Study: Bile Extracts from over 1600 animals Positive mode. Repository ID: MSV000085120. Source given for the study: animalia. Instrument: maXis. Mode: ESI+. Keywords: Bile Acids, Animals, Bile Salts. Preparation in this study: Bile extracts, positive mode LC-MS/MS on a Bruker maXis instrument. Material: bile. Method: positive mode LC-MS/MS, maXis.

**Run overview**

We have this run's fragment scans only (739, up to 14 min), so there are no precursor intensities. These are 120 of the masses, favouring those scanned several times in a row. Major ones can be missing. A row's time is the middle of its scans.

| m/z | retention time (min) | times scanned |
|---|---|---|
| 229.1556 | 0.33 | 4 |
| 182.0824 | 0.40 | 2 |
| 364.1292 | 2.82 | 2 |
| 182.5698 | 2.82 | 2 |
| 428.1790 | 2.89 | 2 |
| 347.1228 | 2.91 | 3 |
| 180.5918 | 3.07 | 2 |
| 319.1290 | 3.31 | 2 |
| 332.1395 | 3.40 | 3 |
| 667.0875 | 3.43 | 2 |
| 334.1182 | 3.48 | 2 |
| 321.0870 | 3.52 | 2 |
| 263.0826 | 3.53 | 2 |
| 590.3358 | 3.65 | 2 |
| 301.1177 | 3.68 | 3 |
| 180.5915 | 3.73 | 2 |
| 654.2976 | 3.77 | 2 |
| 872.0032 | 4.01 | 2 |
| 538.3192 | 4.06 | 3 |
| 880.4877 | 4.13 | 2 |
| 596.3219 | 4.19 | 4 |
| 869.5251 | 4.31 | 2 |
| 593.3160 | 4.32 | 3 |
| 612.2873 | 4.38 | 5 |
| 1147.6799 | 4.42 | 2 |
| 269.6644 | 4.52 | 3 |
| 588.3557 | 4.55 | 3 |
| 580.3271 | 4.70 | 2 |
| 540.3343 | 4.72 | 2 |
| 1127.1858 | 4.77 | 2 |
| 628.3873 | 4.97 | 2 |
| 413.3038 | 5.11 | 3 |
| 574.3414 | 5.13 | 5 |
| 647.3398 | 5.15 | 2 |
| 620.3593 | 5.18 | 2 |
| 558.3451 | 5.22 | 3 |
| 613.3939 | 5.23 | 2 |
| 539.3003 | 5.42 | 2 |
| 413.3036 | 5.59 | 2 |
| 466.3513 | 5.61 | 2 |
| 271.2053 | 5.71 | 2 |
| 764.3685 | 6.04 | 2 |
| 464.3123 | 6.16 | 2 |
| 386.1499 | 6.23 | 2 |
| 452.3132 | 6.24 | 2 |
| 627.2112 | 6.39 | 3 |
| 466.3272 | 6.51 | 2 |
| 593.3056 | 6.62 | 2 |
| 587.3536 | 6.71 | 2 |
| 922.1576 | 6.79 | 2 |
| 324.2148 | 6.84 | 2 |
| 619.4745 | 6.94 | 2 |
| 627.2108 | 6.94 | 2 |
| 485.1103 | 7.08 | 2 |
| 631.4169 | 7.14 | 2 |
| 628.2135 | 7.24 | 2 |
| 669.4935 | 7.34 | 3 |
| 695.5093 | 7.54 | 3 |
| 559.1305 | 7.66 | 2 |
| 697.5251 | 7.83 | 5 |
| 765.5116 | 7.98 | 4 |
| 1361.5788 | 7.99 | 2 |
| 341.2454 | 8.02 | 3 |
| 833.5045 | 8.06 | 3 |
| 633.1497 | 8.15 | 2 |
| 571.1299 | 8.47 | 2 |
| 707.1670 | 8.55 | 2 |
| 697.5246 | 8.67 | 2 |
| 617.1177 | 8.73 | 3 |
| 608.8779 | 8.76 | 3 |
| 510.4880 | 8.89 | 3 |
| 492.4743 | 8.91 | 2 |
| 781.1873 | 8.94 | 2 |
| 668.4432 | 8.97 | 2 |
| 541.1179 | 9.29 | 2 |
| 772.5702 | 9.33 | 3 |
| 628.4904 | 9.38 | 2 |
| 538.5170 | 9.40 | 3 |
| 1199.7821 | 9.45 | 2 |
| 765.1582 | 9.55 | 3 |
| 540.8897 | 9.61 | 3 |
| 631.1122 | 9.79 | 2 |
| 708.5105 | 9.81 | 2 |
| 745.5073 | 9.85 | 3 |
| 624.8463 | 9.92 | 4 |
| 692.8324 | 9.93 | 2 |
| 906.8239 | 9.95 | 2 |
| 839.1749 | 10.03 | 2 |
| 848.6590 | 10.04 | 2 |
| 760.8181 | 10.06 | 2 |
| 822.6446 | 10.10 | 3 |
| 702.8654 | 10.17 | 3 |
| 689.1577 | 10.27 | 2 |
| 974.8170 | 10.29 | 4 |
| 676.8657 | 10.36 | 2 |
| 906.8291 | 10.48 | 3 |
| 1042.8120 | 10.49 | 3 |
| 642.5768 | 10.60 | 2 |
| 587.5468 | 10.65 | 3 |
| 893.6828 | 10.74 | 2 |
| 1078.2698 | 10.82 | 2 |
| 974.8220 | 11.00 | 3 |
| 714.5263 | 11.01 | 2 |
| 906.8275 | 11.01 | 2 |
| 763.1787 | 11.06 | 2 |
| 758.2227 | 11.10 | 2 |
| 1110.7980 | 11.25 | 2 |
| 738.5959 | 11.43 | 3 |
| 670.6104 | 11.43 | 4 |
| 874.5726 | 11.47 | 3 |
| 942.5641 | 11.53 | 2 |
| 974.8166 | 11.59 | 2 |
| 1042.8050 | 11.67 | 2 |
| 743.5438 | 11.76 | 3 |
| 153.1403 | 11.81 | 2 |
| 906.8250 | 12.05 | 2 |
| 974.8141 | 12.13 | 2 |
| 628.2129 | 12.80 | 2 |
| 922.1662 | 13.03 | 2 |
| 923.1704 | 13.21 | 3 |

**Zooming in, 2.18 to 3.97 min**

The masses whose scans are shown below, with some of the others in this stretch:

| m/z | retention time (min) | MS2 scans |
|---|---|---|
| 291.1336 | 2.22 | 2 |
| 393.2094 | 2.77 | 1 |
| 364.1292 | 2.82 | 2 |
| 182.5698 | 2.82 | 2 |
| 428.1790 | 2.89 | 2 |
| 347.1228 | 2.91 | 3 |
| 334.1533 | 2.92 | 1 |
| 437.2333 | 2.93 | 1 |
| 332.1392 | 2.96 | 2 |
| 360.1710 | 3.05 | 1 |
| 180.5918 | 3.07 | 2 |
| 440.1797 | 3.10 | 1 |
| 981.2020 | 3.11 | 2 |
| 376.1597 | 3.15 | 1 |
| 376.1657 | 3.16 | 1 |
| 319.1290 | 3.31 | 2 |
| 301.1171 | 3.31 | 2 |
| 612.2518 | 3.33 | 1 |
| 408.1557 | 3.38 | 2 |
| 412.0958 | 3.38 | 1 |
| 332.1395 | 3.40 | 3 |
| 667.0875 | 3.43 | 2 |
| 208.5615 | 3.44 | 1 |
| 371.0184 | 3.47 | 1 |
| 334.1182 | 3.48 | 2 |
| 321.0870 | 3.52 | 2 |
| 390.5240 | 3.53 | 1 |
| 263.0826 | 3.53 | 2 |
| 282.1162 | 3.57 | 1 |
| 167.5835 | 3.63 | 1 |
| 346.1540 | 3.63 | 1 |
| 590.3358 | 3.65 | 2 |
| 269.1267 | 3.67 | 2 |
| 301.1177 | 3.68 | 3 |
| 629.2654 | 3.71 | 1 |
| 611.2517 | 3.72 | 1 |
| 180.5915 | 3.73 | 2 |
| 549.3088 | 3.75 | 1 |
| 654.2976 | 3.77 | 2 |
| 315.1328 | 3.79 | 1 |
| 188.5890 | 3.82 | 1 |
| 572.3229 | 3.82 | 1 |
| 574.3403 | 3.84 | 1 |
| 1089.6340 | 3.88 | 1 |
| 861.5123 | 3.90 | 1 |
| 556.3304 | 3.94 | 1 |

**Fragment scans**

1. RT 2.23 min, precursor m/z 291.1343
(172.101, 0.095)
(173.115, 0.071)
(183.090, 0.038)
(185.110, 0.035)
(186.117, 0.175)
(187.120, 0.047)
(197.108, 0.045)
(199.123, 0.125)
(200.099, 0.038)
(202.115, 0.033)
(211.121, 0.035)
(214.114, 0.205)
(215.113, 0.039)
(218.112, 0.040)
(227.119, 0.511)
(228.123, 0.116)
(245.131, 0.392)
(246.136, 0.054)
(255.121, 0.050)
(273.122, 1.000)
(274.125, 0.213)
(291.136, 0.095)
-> Likely formula C15H18N2O4 ([M+H]+, ion C15H19N2O4+).
Peak formulas, by exact mass:
m/z 197.108 C13H13N2+ (C2H6O4 lost)
m/z 199.123 C13H15N2+ (C2H4O4 lost)
m/z 227.119 C14H15N2O+ (CH2O2 + H2O lost)
m/z 273.122 C15H17N2O3+ (H2O lost)
m/z 291.136 C15H19N2O4+ precursor

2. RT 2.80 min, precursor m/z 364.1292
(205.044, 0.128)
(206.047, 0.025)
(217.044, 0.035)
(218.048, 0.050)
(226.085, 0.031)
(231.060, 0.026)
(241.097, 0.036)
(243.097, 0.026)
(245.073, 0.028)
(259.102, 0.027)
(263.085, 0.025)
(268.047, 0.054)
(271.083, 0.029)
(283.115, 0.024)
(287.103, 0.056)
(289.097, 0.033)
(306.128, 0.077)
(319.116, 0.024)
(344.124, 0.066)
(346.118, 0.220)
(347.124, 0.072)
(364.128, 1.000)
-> Likely formula C17H18FN3O5 ([M+H]+, ion C17H19FN3O5+). Likely class: Quinolines and derivatives.
Peak formulas, by exact mass:
m/z 243.097 C10H15N2O5+
m/z 245.073 C13H10FN2O2+
m/z 289.097 C15H14FN2O3+ (C2H5NO2 lost)
m/z 344.124 C17H18N3O5+ (HF lost)
m/z 346.118 C17H17FN3O4+ (H2O lost)
m/z 364.128 C17H19FN3O5+ precursor

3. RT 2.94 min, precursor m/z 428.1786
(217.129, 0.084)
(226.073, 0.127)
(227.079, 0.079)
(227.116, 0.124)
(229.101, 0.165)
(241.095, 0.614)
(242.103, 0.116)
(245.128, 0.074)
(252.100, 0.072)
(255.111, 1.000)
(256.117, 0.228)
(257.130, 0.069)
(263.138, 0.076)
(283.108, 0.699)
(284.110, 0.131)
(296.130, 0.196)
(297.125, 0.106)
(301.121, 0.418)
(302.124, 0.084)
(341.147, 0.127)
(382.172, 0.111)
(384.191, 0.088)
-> Formula candidates: C22H26N3O6+ 0.29. Mass differences fit CH2O2 to 382.172.

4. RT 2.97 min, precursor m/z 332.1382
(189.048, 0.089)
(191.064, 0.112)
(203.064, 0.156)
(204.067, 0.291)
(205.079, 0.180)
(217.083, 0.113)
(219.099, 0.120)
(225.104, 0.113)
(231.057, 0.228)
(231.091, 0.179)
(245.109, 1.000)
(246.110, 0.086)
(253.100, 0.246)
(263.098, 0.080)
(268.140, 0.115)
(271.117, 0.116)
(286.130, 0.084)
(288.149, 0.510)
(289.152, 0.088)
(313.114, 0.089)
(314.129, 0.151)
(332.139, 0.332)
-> Likely formula C17H18FN3O3 ([M+H]+, ion C17H19FN3O3+). Likely class: Quinolines and derivatives.
Peak formulas, by exact mass:
m/z 225.104 C11H14FN2O2+
m/z 231.057 C12H8FN2O2+
m/z 288.149 C16H19FN3O+ (CO2 lost)
m/z 314.129 C17H17FN3O2+ (H2O lost)
m/z 332.139 C17H19FN3O3+ precursor

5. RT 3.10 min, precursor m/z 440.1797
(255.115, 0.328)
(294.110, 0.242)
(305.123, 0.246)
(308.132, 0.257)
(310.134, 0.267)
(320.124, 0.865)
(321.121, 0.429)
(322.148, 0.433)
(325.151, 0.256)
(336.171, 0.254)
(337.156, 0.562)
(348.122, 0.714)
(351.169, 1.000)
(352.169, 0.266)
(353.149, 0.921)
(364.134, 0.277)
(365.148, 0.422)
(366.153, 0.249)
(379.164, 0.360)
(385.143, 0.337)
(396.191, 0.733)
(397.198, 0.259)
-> Mass differences fit CO2 to 396.191, C2H5NO2 to 365.148.

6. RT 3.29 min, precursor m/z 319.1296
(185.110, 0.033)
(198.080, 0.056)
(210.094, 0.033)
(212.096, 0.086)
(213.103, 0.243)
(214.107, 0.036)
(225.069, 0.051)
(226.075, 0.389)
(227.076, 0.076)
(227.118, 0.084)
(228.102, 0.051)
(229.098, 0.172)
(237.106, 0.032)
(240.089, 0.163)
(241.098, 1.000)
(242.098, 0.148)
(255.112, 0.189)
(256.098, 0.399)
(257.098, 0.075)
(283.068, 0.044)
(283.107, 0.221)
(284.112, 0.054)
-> Likely formula C16H18N2O5 ([M+H]+, ion C16H19N2O5+).
Peak formulas, by exact mass:
m/z 213.103 C13H13N2O+
m/z 227.118 C14H15N2O+ (C2H4O4 lost)
m/z 228.102 C14H14NO2+ (C2H5NO3 lost)
m/z 229.098 C13H13N2O2+ (C3H6O3 lost)
m/z 241.098 C14H13N2O2+ (C2H6O3 lost)
m/z 255.112 C15H15N2O2+ (CH2O2 + H2O lost)
m/z 256.098 C15H14NO3+ (CH5NO2 lost)
m/z 283.107 C16H15N2O3+ (2 H2O lost)
Chance of each structure for C16H18N2O5 [M+H]+:
C=CC1=C(C)C(O)(C=C2NC(=O)C(CCC(=O)O)=C2C)NC1=O (0.10)
C=CC1=C(C)C(=O)NC1(O)C=C1NC(=O)C(CCC(=O)O)=C1C (0.08)
C=CC1=C(C)C(=O)NC1=CC1(O)NC(=O)C(CCC(=O)O)=C1C (0.05)
something else (0.77)

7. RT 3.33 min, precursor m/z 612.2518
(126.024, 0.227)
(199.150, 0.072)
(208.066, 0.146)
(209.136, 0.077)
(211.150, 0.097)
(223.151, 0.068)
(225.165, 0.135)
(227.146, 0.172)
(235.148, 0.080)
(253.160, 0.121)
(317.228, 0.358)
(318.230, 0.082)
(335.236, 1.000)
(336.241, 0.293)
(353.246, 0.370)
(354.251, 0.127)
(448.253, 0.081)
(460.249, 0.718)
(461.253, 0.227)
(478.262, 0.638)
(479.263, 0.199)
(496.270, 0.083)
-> Tentative composition C26H46NO11S2+. This ion alone may not settle the call.
Peak formulas, by exact mass:
m/z 223.151 C14H23S+
m/z 227.146 C13H23OS+
m/z 235.148 C18H19+
m/z 335.236 C24H31O+
m/z 353.246 C24H33O2+

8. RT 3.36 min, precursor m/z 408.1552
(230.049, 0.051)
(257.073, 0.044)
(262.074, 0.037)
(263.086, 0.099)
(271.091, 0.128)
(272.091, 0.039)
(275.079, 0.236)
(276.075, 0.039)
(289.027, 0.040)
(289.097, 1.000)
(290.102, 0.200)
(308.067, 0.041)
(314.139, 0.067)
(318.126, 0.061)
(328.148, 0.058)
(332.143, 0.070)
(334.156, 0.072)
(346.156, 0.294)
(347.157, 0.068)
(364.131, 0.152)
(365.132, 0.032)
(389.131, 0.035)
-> Tentative composition C15H32KNO7P+. This ion alone may not settle the call.
Peak formulas, by exact mass:
m/z 275.079 C10H21KO4P+
m/z 289.097 C11H23KO4P+
m/z 308.067 C9H20KNO6P+
m/z 334.156 C13H30KNO4P+ (C2H2O3 lost)
m/z 346.156 C14H30KNO4P+ (CH2O3 lost)
m/z 364.131 C13H28KNO6P+ (C2H4O lost)

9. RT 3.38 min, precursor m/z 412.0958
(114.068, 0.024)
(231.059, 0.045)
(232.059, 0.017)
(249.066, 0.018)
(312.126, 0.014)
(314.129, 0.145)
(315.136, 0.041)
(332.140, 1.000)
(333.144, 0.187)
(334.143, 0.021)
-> [M+H]+ of C17H18FN3O6S, probably sulfociprofloxacin, O=C(O)c1cn(C2CC2)c2cc(N3CCN(S(=O)(=O)O)CC3)c(F)cc2c1=O. Likely class: Quinolines and derivatives.
Peak formulas, by exact mass:
m/z 314.129 C17H17FN3O2+ (H2O4S lost)
m/z 332.140 C17H19FN3O3+ from *N1CCN(c2cc3c(cc2F)c(=O)c(C(=O)O)cn3C2CC2)CC1
Chance of each structure for C17H18FN3O6S [M+H]+:
sulfociprofloxacin, O=C(O)c1cn(C2CC2)c2cc(N3CCN(S(=O)(=O)O)CC3)c(F)cc2c1=O (0.77)
something else (0.23)

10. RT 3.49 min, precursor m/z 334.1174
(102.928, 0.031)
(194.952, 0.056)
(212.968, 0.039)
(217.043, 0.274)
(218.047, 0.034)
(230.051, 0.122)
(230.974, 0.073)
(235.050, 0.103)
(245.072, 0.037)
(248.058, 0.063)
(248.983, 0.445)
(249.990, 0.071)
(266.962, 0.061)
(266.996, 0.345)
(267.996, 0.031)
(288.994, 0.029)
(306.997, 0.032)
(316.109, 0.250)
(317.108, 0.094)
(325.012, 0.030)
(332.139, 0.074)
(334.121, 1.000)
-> Composition C16H17FN3O4+; not identified further. A better scan would help confirm this.

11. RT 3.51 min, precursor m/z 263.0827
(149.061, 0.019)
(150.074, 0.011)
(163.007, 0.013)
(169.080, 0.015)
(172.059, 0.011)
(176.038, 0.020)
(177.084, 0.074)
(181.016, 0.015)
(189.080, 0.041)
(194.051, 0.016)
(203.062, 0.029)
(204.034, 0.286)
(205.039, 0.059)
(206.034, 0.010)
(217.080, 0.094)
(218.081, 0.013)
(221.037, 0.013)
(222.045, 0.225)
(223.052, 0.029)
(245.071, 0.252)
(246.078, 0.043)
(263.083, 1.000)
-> Likely formula C13H11FN2O3 ([M+H]+, ion C13H12FN2O3+). Likely class: Quinolines and derivatives.
Peak formulas, by exact mass:
m/z 203.062 C11H8FN2O+ (C2H4O2 lost)
m/z 221.037 C10H6FN2O3+ (C3H6 lost)
m/z 223.052 C10H8FN2O3+ (C3H4 lost)
m/z 245.071 C13H10FN2O2+ (H2O lost)
m/z 263.083 C13H12FN2O3+ precursor
Chance of each structure for C13H11FN2O3 [M+H]+:
Nc1cc2c(cc1F)c(=O)c(C(=O)O)cn2C1CC1 (0.38)
something else (0.62)

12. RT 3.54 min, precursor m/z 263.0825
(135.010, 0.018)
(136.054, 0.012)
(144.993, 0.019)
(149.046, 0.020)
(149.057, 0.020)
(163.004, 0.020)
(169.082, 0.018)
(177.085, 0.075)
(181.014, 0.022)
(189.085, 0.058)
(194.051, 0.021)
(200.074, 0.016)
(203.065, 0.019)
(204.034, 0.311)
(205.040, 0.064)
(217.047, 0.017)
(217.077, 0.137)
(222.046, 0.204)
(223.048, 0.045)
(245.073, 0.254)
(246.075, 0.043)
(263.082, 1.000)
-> Likely formula C13H11FN2O3 ([M+H]+, ion C13H12FN2O3+). Likely class: Quinolines and derivatives. A better scan would help confirm this.
Peak formulas, by exact mass:
m/z 217.077 C12H10FN2O+ (CH2O2 lost)
m/z 245.073 C13H10FN2O2+ (H2O lost)
m/z 263.082 C13H12FN2O3+ precursor
Chance of each structure for C13H11FN2O3 [M+H]+:
Nc1cc2c(cc1F)c(=O)c(C(=O)O)cn2C1CC1 (0.30)
something else (0.70)

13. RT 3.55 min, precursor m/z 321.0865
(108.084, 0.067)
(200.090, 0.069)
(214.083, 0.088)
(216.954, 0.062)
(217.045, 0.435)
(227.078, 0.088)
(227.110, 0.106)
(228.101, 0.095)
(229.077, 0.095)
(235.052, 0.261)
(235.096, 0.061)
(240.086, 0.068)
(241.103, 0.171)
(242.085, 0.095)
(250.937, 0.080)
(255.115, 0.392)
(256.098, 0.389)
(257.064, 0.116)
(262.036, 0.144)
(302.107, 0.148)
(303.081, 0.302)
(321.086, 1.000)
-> Tentative composition C15H14FN2O5+. A better scan would help confirm this.

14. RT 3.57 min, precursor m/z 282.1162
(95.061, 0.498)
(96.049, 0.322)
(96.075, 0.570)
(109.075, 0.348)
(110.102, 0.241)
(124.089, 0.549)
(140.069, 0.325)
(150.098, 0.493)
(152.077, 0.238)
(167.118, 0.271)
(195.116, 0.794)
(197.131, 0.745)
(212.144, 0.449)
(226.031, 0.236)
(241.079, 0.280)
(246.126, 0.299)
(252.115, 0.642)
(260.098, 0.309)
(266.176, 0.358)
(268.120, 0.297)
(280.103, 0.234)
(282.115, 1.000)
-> Low-mass fragments fit 95.061 C5H7N2+.

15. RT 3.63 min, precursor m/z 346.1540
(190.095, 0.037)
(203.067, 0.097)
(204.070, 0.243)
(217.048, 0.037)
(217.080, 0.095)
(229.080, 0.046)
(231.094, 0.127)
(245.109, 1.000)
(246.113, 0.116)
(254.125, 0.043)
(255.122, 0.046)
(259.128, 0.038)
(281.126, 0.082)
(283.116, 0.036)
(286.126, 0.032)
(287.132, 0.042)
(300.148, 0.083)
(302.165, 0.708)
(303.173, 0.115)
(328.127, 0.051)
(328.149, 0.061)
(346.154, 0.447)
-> [M+H]+ of C18H20FN3O3; a weak lead is CC1CN(c2cc3c(cc2F)c(=O)c(C(=O)O)cn3C2CC2)CCN1 or something close to it. Likely class: Quinolines and derivatives.
Peak formulas, by exact mass:
m/z 231.094 C13H12FN2O+
m/z 245.109 C14H14FN2O+
m/z 281.126 C17H17N2O2+ (CH4FNO lost)
m/z 300.148 C17H19FN3O+ (CH2O2 lost)
m/z 302.165 C17H21FN3O+ (CO2 lost)
m/z 346.154 C18H21FN3O3+ precursor
Chance of each structure for C18H20FN3O3 [M+H]+:
CC1CN(c2cc3c(cc2F)c(=O)c(C(=O)O)cn3C2CC2)CCN1 (0.40)
CN1CCN(c2cc3c(cc2F)c(=O)c(C(=O)O)cn3C2CC2)CC1 (0.22)
something else (0.38)

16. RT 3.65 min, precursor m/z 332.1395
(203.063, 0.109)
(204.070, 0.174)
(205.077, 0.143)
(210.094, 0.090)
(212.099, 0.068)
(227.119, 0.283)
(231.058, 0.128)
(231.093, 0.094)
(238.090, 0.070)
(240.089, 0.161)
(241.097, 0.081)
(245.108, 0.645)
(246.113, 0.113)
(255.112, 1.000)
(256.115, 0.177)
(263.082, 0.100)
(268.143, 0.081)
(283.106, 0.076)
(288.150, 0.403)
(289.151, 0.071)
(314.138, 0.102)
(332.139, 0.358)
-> Likely formula C17H18FN3O3 ([M+H]+, ion C17H19FN3O3+). Likely class: Quinolines and derivatives.
Peak formulas, by exact mass:
m/z 203.063 C11H8FN2O+
m/z 210.094 C11H13FNO2+
m/z 231.058 C12H8FN2O2+
m/z 263.082 C13H12FN2O3+ (C4H7N lost)
m/z 283.106 C16H15N2O3+ (CH4FN lost)
m/z 288.150 C16H19FN3O+ (CO2 lost)
m/z 332.139 C17H19FN3O3+ precursor

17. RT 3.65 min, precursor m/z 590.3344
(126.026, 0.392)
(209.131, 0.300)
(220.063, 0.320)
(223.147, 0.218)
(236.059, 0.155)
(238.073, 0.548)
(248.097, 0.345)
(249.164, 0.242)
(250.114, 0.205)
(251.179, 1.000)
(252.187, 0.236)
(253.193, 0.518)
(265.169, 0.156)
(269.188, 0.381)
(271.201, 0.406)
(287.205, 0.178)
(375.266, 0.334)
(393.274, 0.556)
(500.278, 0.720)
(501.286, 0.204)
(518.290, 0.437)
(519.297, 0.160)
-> Tentative composition C29H52NO9S+.
Peak formulas, by exact mass:
m/z 209.131 C16H17+
m/z 220.063 C8H14NO4S+
m/z 223.147 C17H19+
m/z 236.059 C8H14NO5S+
m/z 238.073 C8H16NO5S+
m/z 248.097 C10H18NO4S+
m/z 249.164 C19H21+
m/z 251.179 C19H23+
m/z 253.193 C19H25+
m/z 269.188 C19H25O+
m/z 287.205 C16H31O2S+
m/z 375.266 C27H35O+
m/z 501.286 C26H45O7S+ (C3H7NO2 lost)
m/z 519.297 C26H47O8S+ (C3H5NO lost)

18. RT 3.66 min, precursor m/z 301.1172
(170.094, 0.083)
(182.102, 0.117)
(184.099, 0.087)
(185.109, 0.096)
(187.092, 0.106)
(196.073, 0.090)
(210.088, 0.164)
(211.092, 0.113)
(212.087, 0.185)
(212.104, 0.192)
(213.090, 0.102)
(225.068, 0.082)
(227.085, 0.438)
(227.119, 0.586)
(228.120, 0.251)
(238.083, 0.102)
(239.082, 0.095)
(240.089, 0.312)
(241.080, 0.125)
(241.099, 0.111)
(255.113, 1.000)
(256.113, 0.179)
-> Likely formula C16H16N2O4 ([M+H]+, ion C16H17N2O4+).
Peak formulas, by exact mass:
m/z 213.090 C14H13O2+ (C2H4N2O2 lost)
m/z 225.068 C13H9N2O2+ (C3H8O2 lost)
m/z 227.119 C14H15N2O+ (C2H2O3 lost)
m/z 239.082 C14H11N2O2+ (C2H6O2 lost)
m/z 241.099 C14H13N2O2+ (C2H4O2 lost)
m/z 255.113 C15H15N2O2+ (CH2O2 lost)

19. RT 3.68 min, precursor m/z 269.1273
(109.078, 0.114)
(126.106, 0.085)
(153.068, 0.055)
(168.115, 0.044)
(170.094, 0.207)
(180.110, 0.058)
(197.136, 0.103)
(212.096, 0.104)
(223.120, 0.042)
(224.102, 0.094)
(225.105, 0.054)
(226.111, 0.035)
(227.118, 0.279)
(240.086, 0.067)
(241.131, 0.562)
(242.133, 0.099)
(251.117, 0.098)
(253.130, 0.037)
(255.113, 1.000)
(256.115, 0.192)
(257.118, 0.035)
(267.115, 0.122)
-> Mass differences fit CO to 241.131, C2H2O to 227.118.

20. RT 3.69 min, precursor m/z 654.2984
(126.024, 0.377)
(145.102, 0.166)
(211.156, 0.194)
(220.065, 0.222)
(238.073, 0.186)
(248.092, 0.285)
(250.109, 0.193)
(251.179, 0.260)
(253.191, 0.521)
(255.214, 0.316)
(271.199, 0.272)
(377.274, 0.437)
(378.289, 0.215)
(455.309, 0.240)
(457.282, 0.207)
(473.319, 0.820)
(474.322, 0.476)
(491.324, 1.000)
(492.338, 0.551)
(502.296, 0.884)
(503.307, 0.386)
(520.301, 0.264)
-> Composition C29H52NO11S2+; not identified further. A better scan would help confirm this.
Peak formulas, by exact mass:
m/z 145.102 C11H13+
m/z 220.065 C8H14NO4S+
m/z 248.092 C13H14NO4+
m/z 251.179 C19H23+
m/z 255.214 C16H31S+
m/z 378.289 C20H44NOS2+
m/z 492.338 C25H50NO6S+
m/z 503.307 C26H47O7S+

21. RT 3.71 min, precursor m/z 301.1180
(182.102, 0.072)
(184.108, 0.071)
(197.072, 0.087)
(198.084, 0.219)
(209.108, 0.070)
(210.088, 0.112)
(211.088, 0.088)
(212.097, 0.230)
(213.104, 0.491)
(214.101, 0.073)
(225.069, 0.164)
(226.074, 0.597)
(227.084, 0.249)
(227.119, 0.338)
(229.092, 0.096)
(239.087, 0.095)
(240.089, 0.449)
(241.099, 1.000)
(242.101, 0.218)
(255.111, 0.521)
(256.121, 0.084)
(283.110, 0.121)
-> Likely formula C16H16N2O4 ([M+H]+, ion C16H17N2O4+).
Peak formulas, by exact mass:
m/z 197.072 C12H9N2O+
m/z 209.108 C14H13N2+ (C2H4O4 lost)
m/z 211.088 C13H11N2O+ (C3H6O3 lost)
m/z 227.119 C14H15N2O+ (C2H2O3 lost)
m/z 241.099 C14H13N2O2+ (C2H4O2 lost)
m/z 255.111 C15H15N2O2+ (CH2O2 lost)
m/z 283.110 C16H15N2O3+ (H2O lost)

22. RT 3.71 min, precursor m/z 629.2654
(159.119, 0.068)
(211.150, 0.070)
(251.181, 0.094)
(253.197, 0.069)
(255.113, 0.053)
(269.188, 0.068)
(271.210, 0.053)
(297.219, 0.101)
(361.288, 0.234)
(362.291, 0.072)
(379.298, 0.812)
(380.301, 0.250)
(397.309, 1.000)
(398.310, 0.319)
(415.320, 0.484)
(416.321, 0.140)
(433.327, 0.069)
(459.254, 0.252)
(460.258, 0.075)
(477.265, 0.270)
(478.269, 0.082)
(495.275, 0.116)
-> Tentative composition C34H37N4O8+. This ion alone may not settle the call. Some main peaks are unassigned, so the spectrum may be mixed.

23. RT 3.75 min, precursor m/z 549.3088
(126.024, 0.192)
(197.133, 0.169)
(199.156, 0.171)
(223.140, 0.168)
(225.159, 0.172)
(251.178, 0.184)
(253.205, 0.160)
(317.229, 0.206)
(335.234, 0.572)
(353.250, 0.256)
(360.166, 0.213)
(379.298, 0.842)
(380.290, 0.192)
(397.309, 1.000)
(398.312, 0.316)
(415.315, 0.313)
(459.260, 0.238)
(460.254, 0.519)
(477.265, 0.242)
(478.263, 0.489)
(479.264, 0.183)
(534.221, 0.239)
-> Tentative composition C27H49O9S+. A better scan would help confirm this. Some main peaks are unassigned, so the spectrum may be mixed.

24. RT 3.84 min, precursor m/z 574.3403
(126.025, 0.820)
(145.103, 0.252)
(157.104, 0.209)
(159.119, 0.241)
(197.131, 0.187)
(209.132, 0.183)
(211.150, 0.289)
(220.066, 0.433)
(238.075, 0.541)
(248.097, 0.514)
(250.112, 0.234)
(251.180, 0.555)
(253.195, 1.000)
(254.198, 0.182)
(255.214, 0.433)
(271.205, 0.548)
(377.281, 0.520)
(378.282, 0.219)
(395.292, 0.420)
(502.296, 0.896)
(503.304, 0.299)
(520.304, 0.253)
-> [M+H]+ of C29H51NO8S; probably CC(CCC(O)C(C)C(=O)NCCS(=O)(=O)O)C1CCC2C3C(O)CC4CC(O)CCC4(C)C3CC(O)C12C or a near isomer. Likely class: Steroids and steroid derivatives. A better scan would help confirm this.
Peak formulas, by exact mass:
m/z 145.103 C8H17S+
m/z 157.104 C9H17S+
m/z 159.119 C9H19S+
m/z 197.131 C15H17+
m/z 209.132 C16H17+
m/z 211.150 C13H23S+
m/z 238.075 C8H16NO5S+
m/z 248.097 C10H18NO4S+
m/z 250.112 C10H20NO4S+
m/z 251.180 C19H23+
m/z 253.195 C19H25+
m/z 255.214 C16H31S+
m/z 271.205 C19H27O+
m/z 377.281 C27H37O+
m/z 395.292 C27H39O2+
m/z 502.296 C29H44NO4S+
m/z 503.304 C26H47O7S+ (C3H5NO lost)
Chance of each structure for C29H51NO8S [M+H]+:
CC(CCC(O)C(C)C(=O)NCCS(=O)(=O)O)C1CCC2C3C(O)CC4CC(O)CCC4(C)C3CC(O)C12C (0.27)
something else (0.73)

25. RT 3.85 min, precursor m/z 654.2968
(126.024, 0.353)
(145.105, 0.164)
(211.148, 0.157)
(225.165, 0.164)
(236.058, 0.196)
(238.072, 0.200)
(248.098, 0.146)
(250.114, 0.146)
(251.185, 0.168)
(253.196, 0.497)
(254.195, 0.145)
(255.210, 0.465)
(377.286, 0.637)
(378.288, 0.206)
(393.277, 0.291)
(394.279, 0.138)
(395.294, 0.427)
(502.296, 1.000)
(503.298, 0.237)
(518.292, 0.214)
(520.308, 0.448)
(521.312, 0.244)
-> Likely formula C29H51NO11S2 ([M+H]+, ion C29H52NO11S2+). Likely class: Steroids and steroid derivatives.
Peak formulas, by exact mass:
m/z 145.105 C8H17S+
m/z 211.148 C16H19+
m/z 251.185 C12H27O5+
m/z 254.195 C15H28NS+
m/z 255.210 C19H27+
m/z 393.277 C27H37O2+
m/z 521.312 C26H49O8S+
Chance of each structure for C29H51NO11S2 [M+H]+:
CC(CCC(O)C(C)C1CCC2C3C(O)CC4CC(OS(=O)(=O)O)CCC4(C)C3CC(O)C12C)C(=O)NCCS(=O)(=O)O (in silico) (0.10)
CC(CCC(O)C(C)C(=O)NCCS(=O)(=O)O)C1CCC2C3C(OS(=O)(=O)O)CC4CC(O)CCC4(C)C3CC(O)C12C (in silico) (0.07)
something else (0.83)

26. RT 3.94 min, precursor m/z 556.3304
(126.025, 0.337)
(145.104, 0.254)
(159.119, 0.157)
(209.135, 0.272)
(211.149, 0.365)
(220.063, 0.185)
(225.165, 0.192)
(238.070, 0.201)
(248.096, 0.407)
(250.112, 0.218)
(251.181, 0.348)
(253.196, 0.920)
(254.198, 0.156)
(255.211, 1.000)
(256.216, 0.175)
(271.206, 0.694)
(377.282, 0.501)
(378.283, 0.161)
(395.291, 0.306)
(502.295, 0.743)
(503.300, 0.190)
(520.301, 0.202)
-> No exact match. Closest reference: (((3a,7a,12a)-3,7,12-trihydroxy-24-oxocholan-22-en-24-yl)amino)ethanesulfonic acid, CC(C=CC(=O)NCCS(=O)(=O)O)C1CCC2C3C(O)CC4CC(O)CCC4(C)C3CC(O)C12C ([M+H]+ 514.2833), shifted by +42.0470 (+C3H6). That gives C29H49NO7S ([M+H]+). The formula is firmer than the structure.
Peak formulas, by exact mass:
m/z 145.104 C8H17S+
m/z 159.119 C9H19S+
m/z 209.135 C13H21S+
m/z 250.112 C10H20NO4S+
m/z 377.282 C27H37O+
m/z 395.291 C27H39O2+

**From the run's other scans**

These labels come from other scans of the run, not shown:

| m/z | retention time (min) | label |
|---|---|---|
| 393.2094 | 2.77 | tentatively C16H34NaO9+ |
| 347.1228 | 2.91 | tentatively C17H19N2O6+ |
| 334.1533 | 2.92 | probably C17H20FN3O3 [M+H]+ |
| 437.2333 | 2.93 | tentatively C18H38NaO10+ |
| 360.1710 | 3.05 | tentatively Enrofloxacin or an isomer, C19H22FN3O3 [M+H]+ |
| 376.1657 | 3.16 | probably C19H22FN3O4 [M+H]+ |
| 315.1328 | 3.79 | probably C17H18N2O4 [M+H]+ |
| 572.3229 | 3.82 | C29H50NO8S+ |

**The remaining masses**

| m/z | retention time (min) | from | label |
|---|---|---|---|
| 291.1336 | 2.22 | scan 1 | probably C15H18N2O4 [M+H]+ |
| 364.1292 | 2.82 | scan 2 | probably C17H18FN3O5 [M+H]+ |
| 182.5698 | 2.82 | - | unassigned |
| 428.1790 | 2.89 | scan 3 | unassigned |
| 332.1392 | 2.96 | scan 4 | probably C17H18FN3O3 [M+H]+ |
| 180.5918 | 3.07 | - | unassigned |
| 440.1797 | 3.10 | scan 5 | unassigned |
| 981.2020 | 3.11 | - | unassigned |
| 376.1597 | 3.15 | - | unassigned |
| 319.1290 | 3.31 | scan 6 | probably C16H18N2O5 [M+H]+ |
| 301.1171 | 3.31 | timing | probably [M+H-H2O]+ of the molecule that gives 319.1290 (C16H18N2O5) |
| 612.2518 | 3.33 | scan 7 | tentatively C26H46NO11S2+ |
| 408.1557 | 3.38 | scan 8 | tentatively C15H32KNO7P+ |
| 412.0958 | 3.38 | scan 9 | likely sulfociprofloxacin, C17H18FN3O6S [M+H]+ |
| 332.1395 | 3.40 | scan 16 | probably C17H18FN3O3 [M+H]+ |
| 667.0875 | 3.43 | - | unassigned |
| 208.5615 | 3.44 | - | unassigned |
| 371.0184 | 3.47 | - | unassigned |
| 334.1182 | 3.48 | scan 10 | probably C16H17FN3O4+ |
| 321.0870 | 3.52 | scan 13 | tentatively C15H14FN2O5+ |
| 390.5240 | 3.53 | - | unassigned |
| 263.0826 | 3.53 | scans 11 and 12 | probably C13H11FN2O3 [M+H]+ |
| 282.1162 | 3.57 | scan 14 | unassigned |
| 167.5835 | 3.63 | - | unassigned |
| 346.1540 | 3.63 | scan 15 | tentatively CC1CN(c2cc3c(cc2F)c(=O)c(C(=O)O)cn3C2CC2)CCN1 or an isomer, C18H20FN3O3 [M+H]+ |
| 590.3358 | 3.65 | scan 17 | tentatively C29H52NO9S+ |
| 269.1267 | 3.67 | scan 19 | unassigned |
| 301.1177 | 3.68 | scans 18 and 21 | probably C16H16N2O4 [M+H]+ |
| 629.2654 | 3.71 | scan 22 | tentatively C34H37N4O8+ (the spectrum may be mixed) |
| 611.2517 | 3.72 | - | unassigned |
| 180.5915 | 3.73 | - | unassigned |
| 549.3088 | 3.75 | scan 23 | tentatively C27H49O9S+ (the spectrum may be mixed) |
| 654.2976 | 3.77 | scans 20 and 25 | probably C29H51NO11S2 [M+H]+ |
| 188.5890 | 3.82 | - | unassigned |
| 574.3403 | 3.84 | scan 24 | likely CC(CCC(O)C(C)C(=O)NCCS(=O)(=O)O)C1CCC2C3C(O)CC4CC(O)CCC4(C)C3CC(O)C12C or an isomer, C29H51NO8S [M+H]+ |
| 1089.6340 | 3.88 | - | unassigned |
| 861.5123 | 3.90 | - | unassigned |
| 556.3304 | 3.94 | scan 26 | probably C29H49NO7S [M+H]+ |

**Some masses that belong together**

- At 3.31 min, 2 masses probably come from one molecule, C16H18N2O5: 319.1290 [M+H]+ and 301.1171 [M+H-H2O]+.